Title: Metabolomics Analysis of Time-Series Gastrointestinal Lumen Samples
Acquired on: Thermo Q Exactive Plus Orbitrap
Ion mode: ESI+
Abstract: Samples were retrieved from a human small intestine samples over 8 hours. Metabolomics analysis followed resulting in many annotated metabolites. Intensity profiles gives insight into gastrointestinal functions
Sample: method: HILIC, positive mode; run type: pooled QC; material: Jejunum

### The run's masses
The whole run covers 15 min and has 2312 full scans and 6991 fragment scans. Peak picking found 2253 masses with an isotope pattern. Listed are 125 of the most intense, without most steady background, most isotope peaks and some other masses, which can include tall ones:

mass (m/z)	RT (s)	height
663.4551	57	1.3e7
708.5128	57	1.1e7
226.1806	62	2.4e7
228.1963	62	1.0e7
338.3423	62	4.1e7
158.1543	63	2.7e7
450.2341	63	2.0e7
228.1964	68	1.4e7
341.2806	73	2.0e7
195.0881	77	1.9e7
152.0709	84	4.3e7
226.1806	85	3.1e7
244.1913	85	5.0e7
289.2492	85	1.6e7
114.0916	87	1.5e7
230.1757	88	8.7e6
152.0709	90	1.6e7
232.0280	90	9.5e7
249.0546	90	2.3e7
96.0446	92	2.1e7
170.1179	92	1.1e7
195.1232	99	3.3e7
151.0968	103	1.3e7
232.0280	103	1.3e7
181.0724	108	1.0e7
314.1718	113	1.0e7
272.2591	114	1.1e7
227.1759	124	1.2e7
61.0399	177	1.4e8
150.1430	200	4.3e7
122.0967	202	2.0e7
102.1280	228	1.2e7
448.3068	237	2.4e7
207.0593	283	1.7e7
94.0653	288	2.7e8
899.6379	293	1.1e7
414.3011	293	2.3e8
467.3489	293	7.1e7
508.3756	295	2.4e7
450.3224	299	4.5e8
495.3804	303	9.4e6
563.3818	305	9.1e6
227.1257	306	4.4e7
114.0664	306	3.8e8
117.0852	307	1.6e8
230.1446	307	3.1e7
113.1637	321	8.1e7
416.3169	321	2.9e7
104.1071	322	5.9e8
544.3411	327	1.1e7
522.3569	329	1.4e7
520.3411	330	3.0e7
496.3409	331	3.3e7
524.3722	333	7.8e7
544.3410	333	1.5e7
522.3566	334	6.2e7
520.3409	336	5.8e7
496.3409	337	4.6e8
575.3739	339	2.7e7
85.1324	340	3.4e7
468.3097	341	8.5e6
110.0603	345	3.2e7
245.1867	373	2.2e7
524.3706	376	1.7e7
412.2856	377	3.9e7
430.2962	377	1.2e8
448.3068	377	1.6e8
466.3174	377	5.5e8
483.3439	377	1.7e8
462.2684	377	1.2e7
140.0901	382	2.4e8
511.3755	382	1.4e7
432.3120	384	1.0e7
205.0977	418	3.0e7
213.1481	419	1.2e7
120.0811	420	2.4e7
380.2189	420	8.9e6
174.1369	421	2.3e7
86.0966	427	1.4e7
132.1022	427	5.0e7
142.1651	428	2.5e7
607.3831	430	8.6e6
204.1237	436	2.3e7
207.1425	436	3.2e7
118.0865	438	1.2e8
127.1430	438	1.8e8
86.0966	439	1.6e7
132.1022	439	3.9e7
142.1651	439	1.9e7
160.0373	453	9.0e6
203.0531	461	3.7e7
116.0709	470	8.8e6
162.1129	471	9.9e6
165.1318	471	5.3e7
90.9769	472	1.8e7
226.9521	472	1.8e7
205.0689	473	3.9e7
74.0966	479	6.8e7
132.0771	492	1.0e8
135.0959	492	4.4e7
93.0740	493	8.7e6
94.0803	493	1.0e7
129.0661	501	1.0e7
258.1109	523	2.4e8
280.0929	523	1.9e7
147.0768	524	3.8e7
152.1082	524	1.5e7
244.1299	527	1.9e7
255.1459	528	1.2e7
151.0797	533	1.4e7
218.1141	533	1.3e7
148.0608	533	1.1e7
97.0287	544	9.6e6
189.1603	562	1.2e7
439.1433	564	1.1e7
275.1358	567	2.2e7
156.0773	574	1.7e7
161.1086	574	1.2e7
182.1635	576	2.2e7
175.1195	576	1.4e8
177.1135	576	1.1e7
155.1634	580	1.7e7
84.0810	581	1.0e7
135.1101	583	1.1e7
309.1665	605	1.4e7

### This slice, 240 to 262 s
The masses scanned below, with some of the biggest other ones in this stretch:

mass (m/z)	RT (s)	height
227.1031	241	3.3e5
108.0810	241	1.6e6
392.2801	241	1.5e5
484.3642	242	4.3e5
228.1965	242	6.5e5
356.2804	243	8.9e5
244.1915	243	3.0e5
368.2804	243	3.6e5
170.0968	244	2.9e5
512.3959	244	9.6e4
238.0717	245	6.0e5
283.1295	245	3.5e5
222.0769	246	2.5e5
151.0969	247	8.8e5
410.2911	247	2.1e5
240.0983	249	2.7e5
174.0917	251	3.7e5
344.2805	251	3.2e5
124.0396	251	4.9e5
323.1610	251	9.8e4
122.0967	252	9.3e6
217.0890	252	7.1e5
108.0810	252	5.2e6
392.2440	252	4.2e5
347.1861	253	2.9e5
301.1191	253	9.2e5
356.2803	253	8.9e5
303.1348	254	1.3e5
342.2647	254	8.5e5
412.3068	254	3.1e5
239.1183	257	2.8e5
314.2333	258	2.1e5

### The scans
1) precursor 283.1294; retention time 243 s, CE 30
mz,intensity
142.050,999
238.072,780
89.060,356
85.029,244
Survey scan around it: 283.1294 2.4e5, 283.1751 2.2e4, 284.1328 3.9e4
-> Ion formula C13H19N2O5+; adduct and structure open. This scan alone may not settle the call.
Peaks: 238.072 C11H12NO5+ (loss of C2H7N) | 142.050 C6H8NO3+ (loss of C7H11NO2) | 89.060 C4H9O2+ (loss of C9H10N2O3) | 85.029 C4H5O2+ (loss of C9H14N2O3)

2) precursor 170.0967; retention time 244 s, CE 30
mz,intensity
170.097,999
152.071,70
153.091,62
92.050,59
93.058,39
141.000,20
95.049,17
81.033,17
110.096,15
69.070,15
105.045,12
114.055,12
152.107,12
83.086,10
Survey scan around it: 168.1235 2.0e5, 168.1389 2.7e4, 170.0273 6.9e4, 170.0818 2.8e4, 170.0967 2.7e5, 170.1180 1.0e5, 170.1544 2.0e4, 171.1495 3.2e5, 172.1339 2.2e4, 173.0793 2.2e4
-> Ion formula C12H12N+; adduct and structure open.

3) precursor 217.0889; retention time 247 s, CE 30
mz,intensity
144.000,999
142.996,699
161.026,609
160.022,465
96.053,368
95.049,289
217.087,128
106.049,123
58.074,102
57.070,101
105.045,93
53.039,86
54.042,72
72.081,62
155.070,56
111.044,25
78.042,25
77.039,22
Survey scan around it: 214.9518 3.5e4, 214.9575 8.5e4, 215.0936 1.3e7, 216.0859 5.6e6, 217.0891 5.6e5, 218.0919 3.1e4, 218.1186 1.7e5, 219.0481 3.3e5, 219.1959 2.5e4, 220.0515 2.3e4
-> Likely magnesium adduct ion: MgC4H16N3O4Na+.

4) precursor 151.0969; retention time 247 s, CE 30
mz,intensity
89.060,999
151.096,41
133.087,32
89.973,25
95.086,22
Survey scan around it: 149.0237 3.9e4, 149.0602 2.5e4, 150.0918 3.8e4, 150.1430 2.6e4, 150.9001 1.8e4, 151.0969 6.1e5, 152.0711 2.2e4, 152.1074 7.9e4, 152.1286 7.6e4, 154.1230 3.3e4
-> [M+H]+ of C6H14O4; a weak lead is Triethylene glycol, OCCOCCOCCO or something close to it. Class: Organooxygen compounds.
Peaks: 151.096 C6H15O4+ precursor | 89.060 C4H9O2+ (loss of C2H6O2)
Structure candidates for C6H14O4 [M+H]+, most likely first: Triethylene glycol, OCCOCCOCCO 46% | none of these 54%

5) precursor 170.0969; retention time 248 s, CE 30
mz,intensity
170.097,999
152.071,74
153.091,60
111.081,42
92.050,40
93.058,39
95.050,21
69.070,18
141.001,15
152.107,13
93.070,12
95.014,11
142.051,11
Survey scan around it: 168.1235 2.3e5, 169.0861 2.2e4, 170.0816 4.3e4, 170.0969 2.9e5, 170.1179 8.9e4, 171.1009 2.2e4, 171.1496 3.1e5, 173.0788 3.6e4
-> Ion formula C12H12N+; adduct and structure open.

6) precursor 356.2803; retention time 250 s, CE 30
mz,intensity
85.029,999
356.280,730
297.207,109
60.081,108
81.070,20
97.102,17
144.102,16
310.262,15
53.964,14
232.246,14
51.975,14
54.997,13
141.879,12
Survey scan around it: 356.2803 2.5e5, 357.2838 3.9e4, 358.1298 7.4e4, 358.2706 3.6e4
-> CAR 13:1, C20H37NO4, [M+H]+; acylcarnitine by its class-specific fragments.
Peaks: 356.280 C20H38NO4+ precursor | 297.207 C17H29O4+ (loss of C3H9N) | 85.029 C4H5O2+ | 60.081 C3H10N+

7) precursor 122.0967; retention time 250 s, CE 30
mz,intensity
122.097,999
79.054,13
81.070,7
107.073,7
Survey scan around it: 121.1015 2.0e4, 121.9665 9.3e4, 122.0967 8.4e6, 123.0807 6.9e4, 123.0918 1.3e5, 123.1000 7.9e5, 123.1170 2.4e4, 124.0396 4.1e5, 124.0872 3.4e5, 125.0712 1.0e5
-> Ion formula C8H12N+; adduct and structure open. Class: Pyridines and derivatives.
Peaks: 122.097 C8H12N+ precursor | 107.073 C7H9N+• | 81.070 C6H9+ (loss of C2H3N) | 79.054 C6H7+ (loss of C2H5N)

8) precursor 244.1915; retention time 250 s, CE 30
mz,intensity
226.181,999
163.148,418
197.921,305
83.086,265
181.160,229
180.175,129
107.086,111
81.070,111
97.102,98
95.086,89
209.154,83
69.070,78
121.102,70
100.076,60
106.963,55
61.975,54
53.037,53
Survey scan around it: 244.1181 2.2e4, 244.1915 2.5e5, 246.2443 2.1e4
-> Likely formula C13H25NO3 ([M+H]+, ion C13H26NO3+). Class: Fatty Acyls.
Peaks: 226.181 C13H24NO2+ (loss of H2O) | 209.154 C13H21O2+ (loss of H2O + NH3) | 181.160 C12H21O+ (loss of CH5NO2) | 180.175 C12H22N+ (loss of CH2O2 + H2O) | 163.148 C12H19+ | 121.102 C9H13+ | 107.086 C8H11+ | 100.076 C5H10NO+ (loss of C8H16O2) | 97.102 C7H13+ (loss of C6H13NO3) | 95.086 C7H11+ (loss of C6H15NO3) | 83.086 C6H11+ (loss of C7H15NO3) | 81.070 C6H9+ (loss of C7H17NO3) | 69.070 C5H9+ (loss of C8H17NO3)
Structure candidates for C13H25NO3 [M+H]+, most likely first: 12-formamidododecanoic acid, O=CNCCCCCCCCCCCC(=O)O 16% | N-Undecanoylglycine, CCCCCCCCCCC(=O)NCC(=O)O 9% | 13-amino-13-oxotridecanoic acid, NC(=O)CCCCCCCCCCCC(=O)O (in silico) 3% | none of these 72%

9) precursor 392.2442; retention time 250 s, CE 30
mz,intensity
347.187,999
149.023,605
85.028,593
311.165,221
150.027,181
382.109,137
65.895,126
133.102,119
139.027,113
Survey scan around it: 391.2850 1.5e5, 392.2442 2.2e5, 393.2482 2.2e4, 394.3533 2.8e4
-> Tentative composition C22H34NO5+.
Peaks: 347.187 C20H27O5+ (loss of C2H7N) | 311.165 C20H23O3+ | 149.023 C8H5O3+ | 133.102 C10H13+ | 85.028 C4H5O2+

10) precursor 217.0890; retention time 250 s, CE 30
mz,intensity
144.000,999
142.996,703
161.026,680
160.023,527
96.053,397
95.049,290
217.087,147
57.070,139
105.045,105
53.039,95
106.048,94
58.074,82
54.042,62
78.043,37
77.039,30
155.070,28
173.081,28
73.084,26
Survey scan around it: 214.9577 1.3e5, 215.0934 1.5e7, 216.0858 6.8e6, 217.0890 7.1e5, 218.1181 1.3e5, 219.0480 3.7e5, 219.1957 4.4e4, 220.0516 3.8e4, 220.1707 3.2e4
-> Likely magnesium adduct ion: MgC4H16N3O4Na+.

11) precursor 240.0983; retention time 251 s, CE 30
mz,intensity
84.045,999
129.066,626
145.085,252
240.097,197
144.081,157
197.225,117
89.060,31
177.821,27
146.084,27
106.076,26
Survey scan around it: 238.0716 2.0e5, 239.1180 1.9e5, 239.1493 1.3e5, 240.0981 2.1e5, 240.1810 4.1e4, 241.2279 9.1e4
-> Ion formula C10H14N3O4+; adduct and structure open. Class: Carboxylic acids and derivatives.
Peaks: 240.097 C10H14N3O4+ precursor | 129.066 C5H9N2O2+ (loss of C5H5NO2) | 84.045 C4H6NO+ (loss of C6H8N2O3)

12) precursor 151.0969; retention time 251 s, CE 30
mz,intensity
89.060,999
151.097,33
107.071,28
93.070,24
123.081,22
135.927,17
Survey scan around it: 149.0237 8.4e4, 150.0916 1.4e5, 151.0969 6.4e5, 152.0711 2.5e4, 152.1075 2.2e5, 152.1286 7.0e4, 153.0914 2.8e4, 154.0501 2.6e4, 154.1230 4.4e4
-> [M+H]+ of C6H14O4, probably Triethylene glycol, OCCOCCOCCO. Class: Organooxygen compounds.
Peaks: 151.097 C6H15O4+ precursor | 89.060 C4H9O2+ (piece *CCOCCO)
Structure candidates for C6H14O4 [M+H]+, most likely first: Triethylene glycol, OCCOCCOCCO 81% | none of these 19%

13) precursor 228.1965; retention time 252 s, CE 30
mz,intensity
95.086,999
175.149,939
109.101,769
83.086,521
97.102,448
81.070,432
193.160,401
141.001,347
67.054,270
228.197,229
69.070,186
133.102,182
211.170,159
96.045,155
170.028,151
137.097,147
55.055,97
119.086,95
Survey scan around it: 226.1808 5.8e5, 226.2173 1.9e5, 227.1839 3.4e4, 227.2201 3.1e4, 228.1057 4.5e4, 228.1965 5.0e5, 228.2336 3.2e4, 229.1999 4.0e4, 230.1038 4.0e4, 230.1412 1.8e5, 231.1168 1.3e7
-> Ion formula C13H26NO2+; adduct and structure open. Class: Fatty Acyls.
Peaks: 228.197 C13H26NO2+ precursor | 211.170 C13H23O2+ (loss of NH3) | 193.160 C13H21O+ (loss of H2O + NH3) | 175.149 C13H19+ (loss of 2 H2O + NH3) | 133.102 C10H13+ | 119.086 C9H11+ | 109.101 C8H13+ (loss of C5H13NO2) | 97.102 C7H13+ (loss of C6H13NO2) | 96.045 C5H6NO+ | 95.086 C7H11+ (loss of C6H15NO2) | 83.086 C6H11+ (loss of C7H15NO2) | 81.070 C6H9+ (loss of C7H17NO2) | 69.070 C5H9+ (loss of C8H17NO2) | 67.054 C5H7+ (loss of C8H19NO2) | 55.055 C4H7+ (loss of C9H19NO2)

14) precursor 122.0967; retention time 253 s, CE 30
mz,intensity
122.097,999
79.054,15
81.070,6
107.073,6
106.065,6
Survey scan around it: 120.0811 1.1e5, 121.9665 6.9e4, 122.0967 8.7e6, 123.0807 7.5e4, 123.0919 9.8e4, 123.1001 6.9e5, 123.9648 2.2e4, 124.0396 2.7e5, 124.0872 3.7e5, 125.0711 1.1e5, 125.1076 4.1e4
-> Ion formula C8H12N+; adduct and structure open.
Peaks: 122.097 C8H12N+ precursor | 107.073 C7H9N+• | 106.065 C7H8N+ (loss of CH4) | 81.070 C6H9+ (loss of C2H3N) | 79.054 C6H7+ (loss of C2H5N)

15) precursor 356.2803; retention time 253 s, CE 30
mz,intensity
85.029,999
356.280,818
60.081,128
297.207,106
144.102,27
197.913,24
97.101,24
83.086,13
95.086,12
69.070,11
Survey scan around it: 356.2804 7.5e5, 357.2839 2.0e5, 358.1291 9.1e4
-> acylcarnitine; CAR 13:1; C20H37NO4; [M+H]+.
Peaks: 356.280 C20H38NO4+ precursor | 297.207 C17H29O4+ (loss of C3H9N) | 85.029 C4H5O2+ | 60.081 C3H10N+

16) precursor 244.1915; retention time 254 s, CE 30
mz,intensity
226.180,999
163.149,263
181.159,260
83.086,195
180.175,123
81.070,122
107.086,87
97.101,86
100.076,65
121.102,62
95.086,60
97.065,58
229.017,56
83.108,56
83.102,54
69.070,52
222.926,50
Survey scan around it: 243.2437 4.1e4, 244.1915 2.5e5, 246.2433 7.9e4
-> Likely formula C13H25NO3 ([M+H]+, ion C13H26NO3+). Class: Fatty Acyls.
Peaks: 226.180 C13H24NO2+ (loss of H2O) | 181.159 C12H21O+ (loss of CH5NO2) | 180.175 C12H22N+ (loss of CH2O2 + H2O) | 163.149 C12H19+ | 121.102 C9H13+ | 107.086 C8H11+ | 100.076 C5H10NO+ (loss of C8H16O2) | 97.101 C7H13+ (loss of C6H13NO3) | 97.065 C6H9O+ (loss of C7H17NO2) | 95.086 C7H11+ (loss of C6H15NO3) | 83.086 C6H11+ (loss of C7H15NO3) | 81.070 C6H9+ (loss of C7H17NO3) | 69.070 C5H9+ (loss of C8H17NO3)
Structure candidates for C13H25NO3 [M+H]+, most likely first: 12-formamidododecanoic acid, O=CNCCCCCCCCCCCC(=O)O 16% | N-Undecanoylglycine, CCCCCCCCCCC(=O)NCC(=O)O 9% | 13-amino-13-oxotridecanoic acid, NC(=O)CCCCCCCCCCCC(=O)O (in silico) 3% | none of these 72%

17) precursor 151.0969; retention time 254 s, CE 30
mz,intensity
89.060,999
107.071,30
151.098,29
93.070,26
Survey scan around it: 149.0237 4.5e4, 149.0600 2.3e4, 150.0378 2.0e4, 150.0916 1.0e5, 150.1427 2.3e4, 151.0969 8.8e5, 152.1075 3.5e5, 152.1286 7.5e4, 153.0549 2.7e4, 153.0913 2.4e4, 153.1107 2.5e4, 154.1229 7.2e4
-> Likely formula C6H14O4 ([M+H]+, ion C6H15O4+).
Peaks: 151.098 C6H15O4+ precursor | 89.060 C4H9O2+ (loss of C2H6O2)
Structure candidates for C6H14O4 [M+H]+, most likely first: Triethylene glycol, OCCOCCOCCO 41% | none of these 59%

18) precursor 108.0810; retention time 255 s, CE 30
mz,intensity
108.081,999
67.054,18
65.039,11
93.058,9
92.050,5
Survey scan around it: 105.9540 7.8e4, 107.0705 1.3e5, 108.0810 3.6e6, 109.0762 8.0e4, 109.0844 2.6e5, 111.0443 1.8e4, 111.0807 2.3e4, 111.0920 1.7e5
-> Ion formula C7H10N+; adduct and structure open. Class: Pyridines and derivatives.
Peaks: 108.081 C7H10N+ precursor | 93.058 C6H7N+• | 92.050 C6H6N+ (loss of CH4) | 67.054 C5H7+ (loss of C2H3N) | 65.039 C5H5+ (loss of C2H5N)

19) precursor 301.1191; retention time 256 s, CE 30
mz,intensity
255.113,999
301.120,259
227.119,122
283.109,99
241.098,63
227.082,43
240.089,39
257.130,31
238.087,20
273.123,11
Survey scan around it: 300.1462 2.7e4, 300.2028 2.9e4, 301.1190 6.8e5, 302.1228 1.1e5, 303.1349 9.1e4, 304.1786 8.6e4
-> Likely formula C16H16N2O4 ([M+H]+, ion C16H17N2O4+).
Peaks: 301.120 C16H17N2O4+ precursor | 283.109 C16H15N2O3+ (loss of H2O) | 255.113 C15H15N2O2+ (loss of CH2O2) | 241.098 C14H13N2O2+ (loss of C2H4O2) | 227.119 C14H15N2O+ (loss of C2H2O3) | 227.082 C13H11N2O2+ (loss of C3H6O2)
Structure candidates for C16H16N2O4 [M+H]+, most likely first: C=CC1=C(C)C(=CC2=C(C)C(=CCC(=O)O)C(=O)N2)NC1=O (in silico) 5% | C=CC1=C(C)C(=O)NC1=CC1=C(C)C(=CCC(=O)O)C(=O)N1 (in silico) 5% | none of these 90%

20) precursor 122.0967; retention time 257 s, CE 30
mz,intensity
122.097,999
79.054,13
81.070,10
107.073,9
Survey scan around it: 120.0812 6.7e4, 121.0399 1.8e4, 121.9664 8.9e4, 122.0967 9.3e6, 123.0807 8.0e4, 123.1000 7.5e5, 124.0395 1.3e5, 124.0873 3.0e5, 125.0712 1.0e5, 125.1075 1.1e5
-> Ion formula C8H12N+; adduct and structure open.
Peaks: 122.097 C8H12N+ precursor | 107.073 C7H9N+• | 81.070 C6H9+ (loss of C2H3N) | 79.054 C6H7+ (loss of C2H5N)

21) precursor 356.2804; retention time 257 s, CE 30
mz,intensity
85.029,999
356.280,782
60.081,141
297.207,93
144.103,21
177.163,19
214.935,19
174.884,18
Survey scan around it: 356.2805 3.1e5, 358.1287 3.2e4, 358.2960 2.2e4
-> Fragments are those of a acylcarnitine. Mass fits CAR 13:1, C20H37NO4, as [M+H]+. Double-bond position and branching are not determined.
Peaks: 356.280 C20H38NO4+ precursor | 297.207 C17H29O4+ (loss of C3H9N) | 85.029 C4H5O2+ | 60.081 C3H10N+

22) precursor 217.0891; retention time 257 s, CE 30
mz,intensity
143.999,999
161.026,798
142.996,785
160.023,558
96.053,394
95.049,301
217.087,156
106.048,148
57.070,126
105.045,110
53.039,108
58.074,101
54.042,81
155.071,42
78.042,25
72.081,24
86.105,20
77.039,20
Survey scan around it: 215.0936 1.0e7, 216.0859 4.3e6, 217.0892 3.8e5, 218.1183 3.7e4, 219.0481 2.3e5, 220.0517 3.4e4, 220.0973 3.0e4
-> Likely magnesium adduct ion: MgC4H16N3O4Na+.

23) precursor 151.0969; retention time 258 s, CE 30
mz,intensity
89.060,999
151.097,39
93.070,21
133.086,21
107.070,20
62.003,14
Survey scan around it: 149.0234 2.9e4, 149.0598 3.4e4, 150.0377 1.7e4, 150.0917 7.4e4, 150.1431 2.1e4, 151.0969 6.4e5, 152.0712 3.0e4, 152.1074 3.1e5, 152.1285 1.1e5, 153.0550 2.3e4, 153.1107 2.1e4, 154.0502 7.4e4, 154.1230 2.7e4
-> [M+H]+ of C6H14O4, probably Triethylene glycol, OCCOCCOCCO. Class: Organooxygen compounds.
Peaks: 151.097 C6H15O4+ precursor | 89.060 C4H9O2+ (piece *CCOCCO)
Structure candidates for C6H14O4 [M+H]+, most likely first: Triethylene glycol, OCCOCCOCCO 81% | none of these 19%

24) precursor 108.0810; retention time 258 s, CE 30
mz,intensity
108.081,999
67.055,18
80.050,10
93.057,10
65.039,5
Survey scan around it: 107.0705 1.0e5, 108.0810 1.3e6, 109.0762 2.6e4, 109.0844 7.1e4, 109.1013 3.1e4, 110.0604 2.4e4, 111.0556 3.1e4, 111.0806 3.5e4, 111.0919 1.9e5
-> Ion formula C7H10N+; adduct and structure open. Class: Pyridines and derivatives.
Peaks: 108.081 C7H10N+ precursor | 93.057 C6H7N+• | 80.050 C5H6N+ (loss of C2H4) | 67.055 C5H7+ (loss of C2H3N) | 65.039 C5H5+ (loss of C2H5N)

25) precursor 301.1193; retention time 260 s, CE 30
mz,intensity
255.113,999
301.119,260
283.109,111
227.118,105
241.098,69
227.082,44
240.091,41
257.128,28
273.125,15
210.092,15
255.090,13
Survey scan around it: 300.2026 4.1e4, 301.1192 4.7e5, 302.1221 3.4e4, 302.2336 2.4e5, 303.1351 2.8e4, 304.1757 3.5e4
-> Likely formula C16H16N2O4 ([M+H]+, ion C16H17N2O4+).
Peaks: 301.119 C16H17N2O4+ precursor | 283.109 C16H15N2O3+ (loss of H2O) | 255.113 C15H15N2O2+ (loss of CH2O2) | 241.098 C14H13N2O2+ (loss of C2H4O2) | 227.118 C14H15N2O+ (loss of C2H2O3) | 227.082 C13H11N2O2+ (loss of C3H6O2)
Structure candidates for C16H16N2O4 [M+H]+, most likely first: C=CC1=C(C)C(=CC2=C(C)C(=CCC(=O)O)C(=O)N2)NC1=O (in silico) 5% | C=CC1=C(C)C(=O)NC1=CC1=C(C)C(=CCC(=O)O)C(=O)N1 (in silico) 5% | none of these 90%

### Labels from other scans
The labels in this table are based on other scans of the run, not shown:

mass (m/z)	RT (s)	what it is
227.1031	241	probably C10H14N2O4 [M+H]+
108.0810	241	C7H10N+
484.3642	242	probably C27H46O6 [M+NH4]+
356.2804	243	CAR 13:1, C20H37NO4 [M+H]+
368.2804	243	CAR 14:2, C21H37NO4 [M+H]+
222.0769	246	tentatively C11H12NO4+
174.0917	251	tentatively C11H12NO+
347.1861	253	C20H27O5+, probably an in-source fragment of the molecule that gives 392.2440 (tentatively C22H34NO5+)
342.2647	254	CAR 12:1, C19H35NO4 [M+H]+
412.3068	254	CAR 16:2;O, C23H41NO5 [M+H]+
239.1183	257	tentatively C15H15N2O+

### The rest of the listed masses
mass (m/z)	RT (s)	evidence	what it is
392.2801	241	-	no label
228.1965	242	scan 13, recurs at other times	C13H26NO2+ (perhaps background, or a peak's tail)
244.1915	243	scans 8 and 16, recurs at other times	probably C13H25NO3 [M+H]+ (perhaps background, or a peak's tail)
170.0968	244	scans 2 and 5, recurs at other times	probably C12H12N+ (perhaps background, or a peak's tail)
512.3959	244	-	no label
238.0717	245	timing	probably an in-source fragment of the molecule that gives 283.1295 (C13H19N2O5+)
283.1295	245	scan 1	probably C13H19N2O5+
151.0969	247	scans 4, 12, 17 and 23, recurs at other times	likely Triethylene glycol, C6H14O4 [M+H]+, usually a lab contaminant (perhaps background, or a peak's tail)
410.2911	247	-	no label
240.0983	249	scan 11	C10H14N3O4+
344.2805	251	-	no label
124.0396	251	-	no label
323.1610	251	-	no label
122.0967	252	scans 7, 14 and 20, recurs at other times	C8H12N+ (perhaps background, or a peak's tail)
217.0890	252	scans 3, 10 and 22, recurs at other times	probably a magnesium adduct ion (perhaps background, or a peak's tail)
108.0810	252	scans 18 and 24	C7H10N+
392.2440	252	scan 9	tentatively C22H34NO5+
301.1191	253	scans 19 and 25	probably C16H16N2O4 [M+H]+
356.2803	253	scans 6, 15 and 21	CAR 13:1, C20H37NO4 [M+H]+
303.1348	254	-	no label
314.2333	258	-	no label